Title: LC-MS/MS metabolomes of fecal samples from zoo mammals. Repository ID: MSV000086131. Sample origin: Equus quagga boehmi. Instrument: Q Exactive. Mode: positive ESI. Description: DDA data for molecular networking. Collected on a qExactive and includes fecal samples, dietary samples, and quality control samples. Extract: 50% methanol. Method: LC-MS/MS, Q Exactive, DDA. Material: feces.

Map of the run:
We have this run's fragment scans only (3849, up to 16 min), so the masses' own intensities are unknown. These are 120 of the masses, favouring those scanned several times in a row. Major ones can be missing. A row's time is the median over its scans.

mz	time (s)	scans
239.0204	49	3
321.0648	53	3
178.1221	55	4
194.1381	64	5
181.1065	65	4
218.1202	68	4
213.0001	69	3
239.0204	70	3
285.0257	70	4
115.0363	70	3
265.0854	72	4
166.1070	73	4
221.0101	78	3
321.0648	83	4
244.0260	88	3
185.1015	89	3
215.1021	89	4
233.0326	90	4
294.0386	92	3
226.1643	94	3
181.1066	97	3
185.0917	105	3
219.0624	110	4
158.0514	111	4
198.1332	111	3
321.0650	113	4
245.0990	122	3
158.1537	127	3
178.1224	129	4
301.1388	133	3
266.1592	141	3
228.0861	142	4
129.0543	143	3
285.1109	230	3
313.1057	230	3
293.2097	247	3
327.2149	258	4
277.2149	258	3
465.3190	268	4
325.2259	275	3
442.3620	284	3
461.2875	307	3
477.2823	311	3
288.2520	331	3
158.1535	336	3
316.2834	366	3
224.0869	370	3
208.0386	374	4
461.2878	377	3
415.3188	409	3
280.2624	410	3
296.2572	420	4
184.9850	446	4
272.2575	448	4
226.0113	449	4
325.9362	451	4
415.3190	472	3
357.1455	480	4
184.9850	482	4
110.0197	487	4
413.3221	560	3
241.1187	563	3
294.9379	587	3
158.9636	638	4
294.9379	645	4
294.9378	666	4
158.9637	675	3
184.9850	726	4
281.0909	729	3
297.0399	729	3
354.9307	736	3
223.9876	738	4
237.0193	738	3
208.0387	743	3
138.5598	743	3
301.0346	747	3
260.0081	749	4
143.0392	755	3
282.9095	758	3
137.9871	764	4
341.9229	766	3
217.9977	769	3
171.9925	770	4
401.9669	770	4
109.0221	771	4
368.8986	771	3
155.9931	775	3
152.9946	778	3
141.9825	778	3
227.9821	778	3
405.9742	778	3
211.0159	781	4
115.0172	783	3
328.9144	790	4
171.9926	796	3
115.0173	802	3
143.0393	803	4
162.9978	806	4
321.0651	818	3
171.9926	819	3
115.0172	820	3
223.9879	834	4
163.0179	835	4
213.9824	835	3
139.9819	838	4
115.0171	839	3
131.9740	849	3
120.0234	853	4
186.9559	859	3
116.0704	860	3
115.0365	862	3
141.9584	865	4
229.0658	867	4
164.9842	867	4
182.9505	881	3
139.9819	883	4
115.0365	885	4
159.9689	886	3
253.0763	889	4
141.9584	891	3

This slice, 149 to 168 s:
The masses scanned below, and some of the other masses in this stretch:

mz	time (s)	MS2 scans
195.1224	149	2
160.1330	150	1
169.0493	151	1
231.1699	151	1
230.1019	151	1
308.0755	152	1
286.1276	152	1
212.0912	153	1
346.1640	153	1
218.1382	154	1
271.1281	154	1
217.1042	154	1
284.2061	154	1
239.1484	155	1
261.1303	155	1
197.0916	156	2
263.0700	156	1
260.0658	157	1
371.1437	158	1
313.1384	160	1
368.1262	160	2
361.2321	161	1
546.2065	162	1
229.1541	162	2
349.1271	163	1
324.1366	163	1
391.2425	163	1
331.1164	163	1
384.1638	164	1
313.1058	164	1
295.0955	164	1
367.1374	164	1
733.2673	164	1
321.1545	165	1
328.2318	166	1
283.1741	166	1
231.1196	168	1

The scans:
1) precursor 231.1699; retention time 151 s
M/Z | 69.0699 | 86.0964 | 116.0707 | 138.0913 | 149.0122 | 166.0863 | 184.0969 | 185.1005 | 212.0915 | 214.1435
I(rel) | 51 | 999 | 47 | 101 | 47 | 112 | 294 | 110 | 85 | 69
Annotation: Ion C11H23N2O3+, likely [M+H]+ of C11H22N2O3; structure open. Confidence 0.91. Class: Carboxylic acids and derivatives.
Annotated peaks:
- 69.0699 = C5H9+
- 86.0964 = C5H12N+
- 116.0707 = C5H10NO2+
- 138.0913 = C8H12NO+
- 214.1435 = C11H20NO3+ loss of NH3
Chance of each structure for C11H22N2O3 [M+H]+:
- Leucylvaline, CC(C)CC(N)C(=O)NC(C(=O)O)C(C)C (13%)
- other (87%)

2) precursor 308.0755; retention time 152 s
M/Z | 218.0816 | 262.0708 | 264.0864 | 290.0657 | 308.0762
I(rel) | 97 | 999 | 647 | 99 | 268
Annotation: Ion C14H14NO7+, likely [M+H]+ of C14H13NO7; structure open. Confidence 0.89.
Annotated peaks:
- 218.0816 = C12H12NO3+ loss of C2H2O4
- 262.0708 = C13H12NO5+ loss of CH2O2
- 264.0864 = C13H14NO5+ loss of CO2
- 290.0657 = C14H12NO6+ loss of H2O
- 308.0762 = C14H14NO7+ precursor
Chance of each structure for C14H13NO7 [M+H]+:
- CCC1(O)C(=O)OCc2c1cc1n(c2=O)CC(C(=O)O)=C1O (10%)
- other (90%)

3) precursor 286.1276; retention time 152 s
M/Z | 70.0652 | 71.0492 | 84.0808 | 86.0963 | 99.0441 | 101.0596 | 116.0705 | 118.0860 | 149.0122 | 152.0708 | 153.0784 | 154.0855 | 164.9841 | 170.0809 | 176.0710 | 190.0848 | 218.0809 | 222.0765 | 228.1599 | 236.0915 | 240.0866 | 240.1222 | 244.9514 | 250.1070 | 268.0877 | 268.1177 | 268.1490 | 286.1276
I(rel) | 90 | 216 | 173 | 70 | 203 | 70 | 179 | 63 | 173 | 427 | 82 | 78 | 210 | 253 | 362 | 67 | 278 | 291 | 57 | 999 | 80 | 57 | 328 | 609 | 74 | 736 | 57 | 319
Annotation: Ion C13H20NO6+, likely [M+H]+ of C13H19NO6; structure open. Confidence 0.90.
Annotated peaks:
- 70.0652 = C4H8N+
- 71.0492 = C4H7O+
- 84.0808 = C5H10N+
- 86.0963 = C5H12N+
- 99.0441 = C5H7O2+
- 101.0596 = C5H9O2+
- 116.0705 = C5H10NO2+
- 118.0860 = C5H12NO2+
- 152.0708 = C8H10NO2+
- 154.0855 = C8H12NO2+
- 170.0809 = C8H12NO3+
- 176.0710 = C10H10NO2+
- 218.0809 = C12H12NO3+
- 222.0765 = C11H12NO4+
- 236.0915 = C12H14NO4+
- 240.0866 = C11H14NO5+ loss of C2H6O
- 240.1222 = C12H18NO4+ loss of CH2O2
- 250.1070 = C13H16NO4+ loss of 2 H2O
- 268.1177 = C13H18NO5+ loss of H2O
- 286.1276 = C13H20NO6+ precursor
Chance of each structure for C13H19NO6 [M+H]+:
- COC1=C(N2C(=O)CCC2CO)CC(O)(CO)CC1=O (10%)
- other (90%)

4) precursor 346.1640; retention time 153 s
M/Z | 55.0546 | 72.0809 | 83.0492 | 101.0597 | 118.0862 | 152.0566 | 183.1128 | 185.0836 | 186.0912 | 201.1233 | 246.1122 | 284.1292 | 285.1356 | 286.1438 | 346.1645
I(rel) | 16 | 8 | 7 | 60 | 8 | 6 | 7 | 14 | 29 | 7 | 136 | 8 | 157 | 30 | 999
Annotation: Level 4: C19H24NO5+.
Annotated peaks:
- 55.0546 = C4H7+
- 72.0809 = C4H10N+
- 83.0492 = C5H7O+
- 101.0597 = C5H9O2+
- 118.0862 = C5H12NO2+
- 186.0912 = C12H12NO+
- 246.1122 = C14H16NO3+
- 284.1292 = C17H18NO3+ loss of C2H6O2
- 285.1356 = C17H19NO3+•
- 286.1438 = C17H20NO3+ loss of C2H4O2
- 346.1645 = C19H24NO5+ precursor

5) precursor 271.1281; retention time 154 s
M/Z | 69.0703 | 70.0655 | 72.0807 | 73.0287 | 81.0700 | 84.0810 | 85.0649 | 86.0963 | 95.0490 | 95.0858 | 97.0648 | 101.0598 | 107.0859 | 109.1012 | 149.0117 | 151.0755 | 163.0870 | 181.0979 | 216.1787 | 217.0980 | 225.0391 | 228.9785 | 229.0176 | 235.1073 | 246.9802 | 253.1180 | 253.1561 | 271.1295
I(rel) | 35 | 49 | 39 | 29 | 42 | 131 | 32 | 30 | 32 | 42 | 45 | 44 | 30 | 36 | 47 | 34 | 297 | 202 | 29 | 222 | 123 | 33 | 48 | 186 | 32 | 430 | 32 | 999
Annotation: Ion C12H19N2O5+, likely [M+H]+ of C12H18N2O5; structure open. Confidence 0.91.
Annotated peaks:
- 69.0703 = C5H9+
- 70.0655 = C4H8N+
- 72.0807 = C4H10N+
- 73.0287 = C3H5O2+
- 81.0700 = C6H9+
- 84.0810 = C5H10N+
- 85.0649 = C5H9O+
- 86.0963 = C5H12N+
- 95.0490 = C6H7O+
- 95.0858 = C7H11+
- 97.0648 = C6H9O+
- 101.0598 = C5H9O2+
- 107.0859 = C8H11+
- 109.1012 = C8H13+
- 151.0755 = C9H11O2+
- 163.0870 = C9H11N2O+
- 181.0979 = C9H13N2O2+ loss of C3H6O3
- 217.0980 = C12H13N2O2+ loss of 3 H2O
- 235.1073 = C12H15N2O3+ loss of 2 H2O
- 253.1180 = C12H17N2O4+ loss of H2O
- 271.1295 = C12H19N2O5+ precursor
Chance of each structure for C12H18N2O5 [M+H]+:
- OCC(O)C=Cc1cnc(CC(O)C(O)CO)cn1 (10%)
- other (90%)

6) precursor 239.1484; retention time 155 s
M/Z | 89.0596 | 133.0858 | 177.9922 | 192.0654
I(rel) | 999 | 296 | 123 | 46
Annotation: Composition C10H23O6+; not identified further. Possibly formed in the source. Confidence 1.00.
Annotated peaks:
- 89.0596 = C4H9O2+
- 133.0858 = C6H13O3+

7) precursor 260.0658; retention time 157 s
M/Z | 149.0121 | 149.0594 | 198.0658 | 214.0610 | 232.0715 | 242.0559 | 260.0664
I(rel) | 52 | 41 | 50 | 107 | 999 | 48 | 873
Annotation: Best ion formula, uncertain: C12H10N3O4+. Confidence 0.68.
Annotated peaks:
- 149.0594 = C9H9O2+
- 198.0658 = C11H8N3O+ loss of CH2O3
- 214.0610 = C11H8N3O2+ loss of CH2O2
- 232.0715 = C11H10N3O3+ loss of CO
- 242.0559 = C12H8N3O3+ loss of H2O
- 260.0664 = C12H10N3O4+ precursor

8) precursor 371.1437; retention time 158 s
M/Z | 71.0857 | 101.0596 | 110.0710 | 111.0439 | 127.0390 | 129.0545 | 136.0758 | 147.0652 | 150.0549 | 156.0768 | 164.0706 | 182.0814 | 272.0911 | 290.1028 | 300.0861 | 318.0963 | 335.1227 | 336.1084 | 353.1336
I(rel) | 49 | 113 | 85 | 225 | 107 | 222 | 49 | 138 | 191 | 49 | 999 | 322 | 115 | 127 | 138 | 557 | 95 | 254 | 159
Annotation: Composition C16H23N2O8+; not identified further. Confidence 0.95.
Annotated peaks:
- 71.0857 = C5H11+
- 101.0596 = C5H9O2+
- 111.0439 = C6H7O2+
- 127.0390 = C6H7O3+
- 129.0545 = C6H9O3+
- 136.0758 = C8H10NO+
- 147.0652 = C6H11O4+
- 150.0549 = C8H8NO2+
- 164.0706 = C9H10NO2+
- 182.0814 = C9H12NO3+
- 272.0911 = C15H14NO4+
- 290.1028 = C15H16NO5+
- 300.0861 = C16H14NO5+
- 318.0963 = C16H16NO6+ loss of 2 H2O + NH3
- 335.1227 = C16H19N2O6+ loss of 2 H2O
- 336.1084 = C16H18NO7+ loss of H2O + NH3
- 353.1336 = C16H21N2O7+ loss of H2O

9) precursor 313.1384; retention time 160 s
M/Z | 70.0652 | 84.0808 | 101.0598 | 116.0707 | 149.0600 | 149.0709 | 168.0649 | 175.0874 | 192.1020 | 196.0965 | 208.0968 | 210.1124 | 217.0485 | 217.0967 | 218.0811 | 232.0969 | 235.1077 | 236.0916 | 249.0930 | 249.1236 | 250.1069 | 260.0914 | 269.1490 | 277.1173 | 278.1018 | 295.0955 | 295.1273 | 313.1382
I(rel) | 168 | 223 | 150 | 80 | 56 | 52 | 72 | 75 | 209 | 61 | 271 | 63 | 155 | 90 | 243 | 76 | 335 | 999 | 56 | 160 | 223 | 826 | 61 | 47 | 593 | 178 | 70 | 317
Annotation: Composition C14H21N2O6+; not identified further. Confidence 0.94.
Annotated peaks:
- 70.0652 = C4H8N+
- 84.0808 = C5H10N+
- 101.0598 = C5H9O2+
- 116.0707 = C5H10NO2+
- 149.0600 = C9H9O2+
- 149.0709 = C8H9N2O+
- 168.0649 = C8H10NO3+
- 175.0874 = C10H11N2O+
- 192.1020 = C11H14NO2+
- 196.0965 = C10H14NO3+
- 208.0968 = C11H14NO3+
- 210.1124 = C11H16NO3+
- 217.0485 = C12H9O4+
- 217.0967 = C12H13N2O2+
- 218.0811 = C12H12NO3+
- 232.0969 = C13H14NO3+
- 235.1077 = C12H15N2O3+ loss of C2H6O3
- 236.0916 = C12H14NO4+ loss of C2H7NO2
- 249.1236 = C13H17N2O3+ loss of CH2O2 + H2O
- 250.1069 = C13H16NO4+ loss of CH5NO2
- 260.0914 = C14H14NO4+ loss of 2 H2O + NH3
- 269.1490 = C13H21N2O4+ loss of CO2
- 277.1173 = C14H17N2O4+ loss of 2 H2O
- 278.1018 = C14H16NO5+ loss of H2O + NH3
- 313.1382 = C14H21N2O6+ precursor

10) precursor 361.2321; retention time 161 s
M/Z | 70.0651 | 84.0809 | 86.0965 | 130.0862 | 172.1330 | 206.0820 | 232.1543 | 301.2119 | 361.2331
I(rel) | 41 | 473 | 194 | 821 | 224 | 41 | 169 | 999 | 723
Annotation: Ion C17H33N2O6+, likely [M+H]+ of C17H32N2O6; structure open. Confidence 0.94.
Annotated peaks:
- 70.0651 = C4H8N+
- 84.0809 = C5H10N+
- 86.0965 = C5H12N+
- 130.0862 = C6H12NO2+
- 172.1330 = C9H18NO2+
- 232.1543 = C11H22NO4+
- 301.2119 = C15H29N2O4+ loss of C2H4O2
- 361.2331 = C17H33N2O6+ precursor

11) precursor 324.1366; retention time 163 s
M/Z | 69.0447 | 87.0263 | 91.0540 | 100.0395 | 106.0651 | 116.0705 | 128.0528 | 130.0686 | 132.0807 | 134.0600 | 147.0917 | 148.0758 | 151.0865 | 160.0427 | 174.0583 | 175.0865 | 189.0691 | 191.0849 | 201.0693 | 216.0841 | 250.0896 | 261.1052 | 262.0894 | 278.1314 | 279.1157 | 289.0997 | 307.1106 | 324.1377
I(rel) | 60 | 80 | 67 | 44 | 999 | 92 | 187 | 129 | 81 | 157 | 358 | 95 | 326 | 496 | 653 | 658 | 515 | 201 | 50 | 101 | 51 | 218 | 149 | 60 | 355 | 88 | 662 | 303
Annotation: [M+H]+ of C15H21N3O3S, probably CC1(C)SC(CNC(=O)C(N)c2ccccc2)NC1C(=O)O. Confidence 0.71.
Annotated peaks:
- 69.0447 = C3H5N2+
- 87.0263 = C4H7S+
- 91.0540 = C7H7+ benzyl/tropylium
- 100.0395 = C4H6NO2+
- 106.0651 = C7H8N+ (*C(N)c1ccccc1)
- 116.0705 = C5H10NO2+
- 128.0528 = C6H10NS+
- 130.0686 = C6H12NS+
- 132.0807 = C9H10N+
- 134.0600 = C8H8NO+ (*C(=O)C(N)c1ccccc1)
- 147.0917 = C9H11N2+
- 148.0758 = C9H10NO+
- 151.0865 = C8H11N2O+ (*NC(=O)C(N)c1ccccc1)
- 160.0427 = C6H10NO2S+ (*C1NC(C(=O)O)C(C)(C)S1)
- 174.0583 = C7H12NO2S+ (*CC1NC(C(=O)O)C(C)(C)S1)
- 175.0865 = C10H11N2O+
- 189.0691 = C7H13N2O2S+ (*NCC1NC(C(=O)O)C(C)(C)S1)
- 191.0849 = C7H15N2O2S+ (*NCC1NC(C(=O)O)C(C)(C)S1)
- 201.0693 = C8H13N2O2S+
- 216.0841 = C13H14NS+
- 250.0896 = C13H16NO2S+ loss of C2H6N2O
- 261.1052 = C14H17N2OS+ loss of CH5NO2
- 262.0894 = C14H16NO2S+ loss of CH6N2O
- 278.1314 = C14H20N3OS+ loss of CH2O2
- 279.1157 = C14H19N2O2S+ loss of CH3NO
- 289.0997 = C15H17N2O2S+ loss of H2O + NH3
- 307.1106 = C15H19N2O3S+ loss of NH3
- 324.1377 = C15H22N3O3S+ precursor
Chance of each structure for C15H21N3O3S [M+H]+:
- CC1(C)SC(CNC(=O)C(N)c2ccccc2)NC1C(=O)O (71%)
- other (29%)

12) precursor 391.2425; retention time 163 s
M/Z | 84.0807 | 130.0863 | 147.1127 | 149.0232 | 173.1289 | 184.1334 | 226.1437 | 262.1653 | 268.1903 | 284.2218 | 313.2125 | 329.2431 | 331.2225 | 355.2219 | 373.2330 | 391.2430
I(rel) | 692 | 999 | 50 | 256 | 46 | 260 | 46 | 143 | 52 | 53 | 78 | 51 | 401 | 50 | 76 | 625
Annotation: Ion C18H35N2O7+, likely [M+H]+ of C18H34N2O7; structure open. Confidence 0.99.
Annotated peaks:
- 84.0807 = C5H10N+
- 130.0863 = C6H12NO2+
- 147.1127 = C6H15N2O2+
- 149.0232 = C8H5O3+
- 173.1289 = C8H17N2O2+
- 184.1334 = C10H18NO2+
- 226.1437 = C12H20NO3+
- 262.1653 = C12H24NO5+
- 268.1903 = C15H26NO3+
- 284.2218 = C16H30NO3+
- 313.2125 = C16H29N2O4+ loss of C2H6O3
- 329.2431 = C17H33N2O4+ loss of CH2O3
- 331.2225 = C16H31N2O5+ loss of C2H4O2
- 355.2219 = C18H31N2O5+ loss of 2 H2O
- 373.2330 = C18H33N2O6+ loss of H2O
- 391.2430 = C18H35N2O7+ precursor

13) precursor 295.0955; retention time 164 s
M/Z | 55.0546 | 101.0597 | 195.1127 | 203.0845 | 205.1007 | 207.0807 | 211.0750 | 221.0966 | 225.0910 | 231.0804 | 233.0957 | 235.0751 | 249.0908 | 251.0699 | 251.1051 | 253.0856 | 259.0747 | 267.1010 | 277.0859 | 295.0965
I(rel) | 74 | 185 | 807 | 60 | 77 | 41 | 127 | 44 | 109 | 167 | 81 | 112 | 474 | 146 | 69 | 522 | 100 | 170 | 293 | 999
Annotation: Composition C18H15O4+; not identified further. Confidence 1.00.
Annotated peaks:
- 55.0546 = C4H7+
- 205.1007 = C16H13+ loss of C2H2O4
- 207.0807 = C15H11O+ loss of C3H4O3
- 211.0750 = C14H11O2+ loss of C4H4O2
- 221.0966 = C16H13O+ loss of C2H2O3
- 225.0910 = C15H13O2+ loss of C3H2O2
- 231.0804 = C17H11O+ loss of CH2O2 + H2O
- 233.0957 = C17H13O+ loss of CH2O3
- 235.0751 = C16H11O2+ loss of C2H4O2
- 249.0908 = C17H13O2+ loss of CH2O2
- 251.0699 = C16H11O3+ loss of C2H4O
- 253.0856 = C16H13O3+ loss of C2H2O
- 259.0747 = C18H11O2+ loss of 2 H2O
- 267.1010 = C17H15O3+ loss of CO
- 277.0859 = C18H13O3+ loss of H2O
- 295.0965 = C18H15O4+ precursor

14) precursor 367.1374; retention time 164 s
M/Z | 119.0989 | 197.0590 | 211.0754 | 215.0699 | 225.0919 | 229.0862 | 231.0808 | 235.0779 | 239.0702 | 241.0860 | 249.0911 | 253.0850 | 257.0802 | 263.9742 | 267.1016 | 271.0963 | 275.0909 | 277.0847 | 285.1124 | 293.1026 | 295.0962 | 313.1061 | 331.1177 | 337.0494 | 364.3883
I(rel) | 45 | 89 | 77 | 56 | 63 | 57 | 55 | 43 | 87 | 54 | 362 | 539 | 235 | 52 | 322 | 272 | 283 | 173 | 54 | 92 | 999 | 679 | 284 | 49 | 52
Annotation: Ion C18H23O8+, likely [M+H]+ of C18H22O8; structure open. Confidence 0.99.
Annotated peaks:
- 197.0590 = C13H9O2+
- 215.0699 = C13H11O3+
- 225.0919 = C15H13O2+
- 229.0862 = C14H13O3+
- 231.0808 = C17H11O+
- 239.0702 = C15H11O3+
- 241.0860 = C15H13O3+
- 249.0911 = C17H13O2+
- 253.0850 = C16H13O3+
- 257.0802 = C15H13O4+
- 267.1016 = C17H15O3+
- 271.0963 = C16H15O4+
- 275.0909 = C15H15O5+ loss of C3H8O3
- 277.0847 = C18H13O3+
- 285.1124 = C17H17O4+
- 293.1026 = C15H17O6+ loss of C3H6O2
- 295.0962 = C18H15O4+
- 313.1061 = C18H17O5+ loss of 3 H2O
- 331.1177 = C18H19O6+ loss of 2 H2O
Chance of each structure for C18H22O8 [M+H]+:
- 3-[2,3,4-tris(2-carboxyethyl)phenyl]propanoic acid, O=C(O)CCc1ccc(CCC(=O)O)c(CCC(=O)O)c1CCC(=O)O (7%)
- OCc1c(-c2c(CO)c(CO)c(CO)c(CO)c2CO)ccc(O)c1O (4%)
- other (89%)

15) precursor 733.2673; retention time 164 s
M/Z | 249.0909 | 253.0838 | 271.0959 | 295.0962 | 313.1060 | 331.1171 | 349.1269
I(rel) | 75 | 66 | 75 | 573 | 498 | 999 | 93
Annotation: Appears at about the same time as scan 14, and the two masses fit one molecule, C18H22O8, as [M+H]+ there and [2M+H]+ here. The ion is then C36H45O16+.
Annotated peaks:
- 249.0909 = C17H13O2+
- 271.0959 = C16H15O4+
- 295.0962 = C18H15O4+
- 313.1060 = C18H17O5+
- 331.1171 = C18H19O6+
- 349.1269 = C18H21O7+
Chance of each structure for C18H22O8 [2M+H]+:
- 2-[[4-(2,4-dicarboxybutyl)phenyl]methyl]pentanedioic acid, O=C(O)CCC(Cc1ccc(CC(CCC(=O)O)C(=O)O)cc1)C(=O)O (7%)
- COc1cc(O)c2c(c1)C1=CC(O)(CC(O)CO)C(O)CC1(C)OC2=O (in silico) (6%)
- 3-[2,3,4-tris(2-carboxyethyl)phenyl]propanoic acid, O=C(O)CCc1ccc(CCC(=O)O)c(CCC(=O)O)c1CCC(=O)O (3%)
- other (84%)

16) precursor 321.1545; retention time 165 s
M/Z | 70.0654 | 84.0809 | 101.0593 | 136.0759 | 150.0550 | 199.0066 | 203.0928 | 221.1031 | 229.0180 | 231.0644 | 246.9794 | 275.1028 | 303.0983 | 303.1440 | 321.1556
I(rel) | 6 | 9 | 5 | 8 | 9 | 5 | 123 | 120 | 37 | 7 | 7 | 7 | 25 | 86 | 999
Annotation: Ion C15H21N4O4+, likely [M+H]+ of C15H20N4O4; structure open. Confidence 0.72.
Annotated peaks:
- 70.0654 = C4H8N+
- 84.0809 = C5H10N+
- 101.0593 = C5H9O2+
- 136.0759 = C8H10NO+
- 150.0550 = C8H8NO2+
- 203.0928 = C10H11N4O+
- 221.1031 = C10H13N4O2+
- 231.0644 = C13H11O4+ loss of C2H10N4
- 275.1028 = C14H15N2O4+ loss of CH6N2
- 303.1440 = C15H19N4O3+ loss of H2O
- 321.1556 = C15H21N4O4+ precursor

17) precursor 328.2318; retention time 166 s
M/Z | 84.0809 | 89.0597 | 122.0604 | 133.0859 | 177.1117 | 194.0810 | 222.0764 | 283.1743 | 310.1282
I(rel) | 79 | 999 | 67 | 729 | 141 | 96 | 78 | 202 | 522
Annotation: Best ion formula, uncertain: C14H34NO7+. Confidence 0.56.
Annotated peaks:
- 89.0597 = C4H9O2+
- 133.0859 = C6H13O3+
- 177.1117 = C8H17O4+
- 283.1743 = C12H27O7+ loss of C2H7N
Chance of each structure for C14H30O7 [M+NH4]+:
- CCOCCOCCOCCOCCOCCOCCO (8%)
- CCC(O)COCCOCCOCCOCCOCCO (4%)
- other (88%)

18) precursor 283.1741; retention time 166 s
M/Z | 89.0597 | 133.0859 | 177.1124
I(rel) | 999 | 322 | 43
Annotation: Composition C12H27O7+; not identified further. Confidence 1.00.
Annotated peaks:
- 89.0597 = C4H9O2+
- 133.0859 = C6H13O3+
- 177.1124 = C8H17O4+

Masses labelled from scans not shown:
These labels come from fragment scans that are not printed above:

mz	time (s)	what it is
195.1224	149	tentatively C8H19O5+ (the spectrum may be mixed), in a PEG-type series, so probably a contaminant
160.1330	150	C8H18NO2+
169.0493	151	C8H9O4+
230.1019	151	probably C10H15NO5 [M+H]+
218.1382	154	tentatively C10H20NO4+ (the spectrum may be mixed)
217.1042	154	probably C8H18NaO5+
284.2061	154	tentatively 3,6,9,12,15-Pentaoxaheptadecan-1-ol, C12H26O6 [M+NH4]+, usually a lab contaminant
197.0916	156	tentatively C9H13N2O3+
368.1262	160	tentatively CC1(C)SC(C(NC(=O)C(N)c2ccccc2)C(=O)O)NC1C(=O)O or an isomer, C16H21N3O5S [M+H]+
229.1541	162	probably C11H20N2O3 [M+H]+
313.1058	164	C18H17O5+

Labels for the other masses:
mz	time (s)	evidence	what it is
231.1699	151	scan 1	probably C11H22N2O3 [M+H]+
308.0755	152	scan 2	probably C14H13NO7 [M+H]+
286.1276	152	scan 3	probably C13H19NO6 [M+H]+
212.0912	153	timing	probably [M+H-H2O]+ of the molecule that gives 230.1019 (C10H15NO5)
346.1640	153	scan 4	C19H24NO5+
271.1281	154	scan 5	probably C12H18N2O5 [M+H]+
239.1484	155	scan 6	C10H23O6+, in a PEG-type series, so probably a contaminant
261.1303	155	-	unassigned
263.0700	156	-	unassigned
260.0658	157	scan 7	tentatively C12H10N3O4+
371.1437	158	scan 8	C16H23N2O8+
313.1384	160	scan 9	C14H21N2O6+
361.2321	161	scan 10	probably C17H32N2O6 [M+H]+
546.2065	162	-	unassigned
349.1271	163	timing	probably [M+H-H2O]+ of the molecule that gives 367.1374 (C18H22O8)
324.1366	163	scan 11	likely CC1(C)SC(CNC(=O)C(N)c2ccccc2)NC1C(=O)O, C15H21N3O3S [M+H]+
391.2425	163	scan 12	probably C18H34N2O7 [M+H]+
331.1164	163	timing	probably [M+H-2H2O]+ of the molecule that gives 367.1374 (C18H22O8)
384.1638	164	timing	probably [M+NH4]+ of the molecule that gives 367.1374 (C18H22O8)
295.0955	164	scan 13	C18H15O4+
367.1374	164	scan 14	probably C18H22O8 [M+H]+
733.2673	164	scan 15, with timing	probably [2M+H]+ of the molecule that gives 367.1374 (C18H22O8)
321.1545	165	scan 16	probably C15H20N4O4 [M+H]+
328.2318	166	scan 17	tentatively C14H34NO7+, in a PEG-type series, so probably a contaminant
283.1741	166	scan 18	C12H27O7+, in a PEG-type series, so probably a contaminant
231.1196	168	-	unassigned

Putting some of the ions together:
- At 151 s, 2 masses probably come from one molecule, C10H15NO5: 230.1019 [M+H]+ and 212.0912 [M+H-H2O]+.
- At 164 s, 5 masses probably come from one molecule, C18H22O8: 367.1374 [M+H]+, 384.1638 [M+NH4]+, 349.1271 [M+H-H2O]+, 331.1164 [M+H-2H2O]+ and 733.2673 [2M+H]+.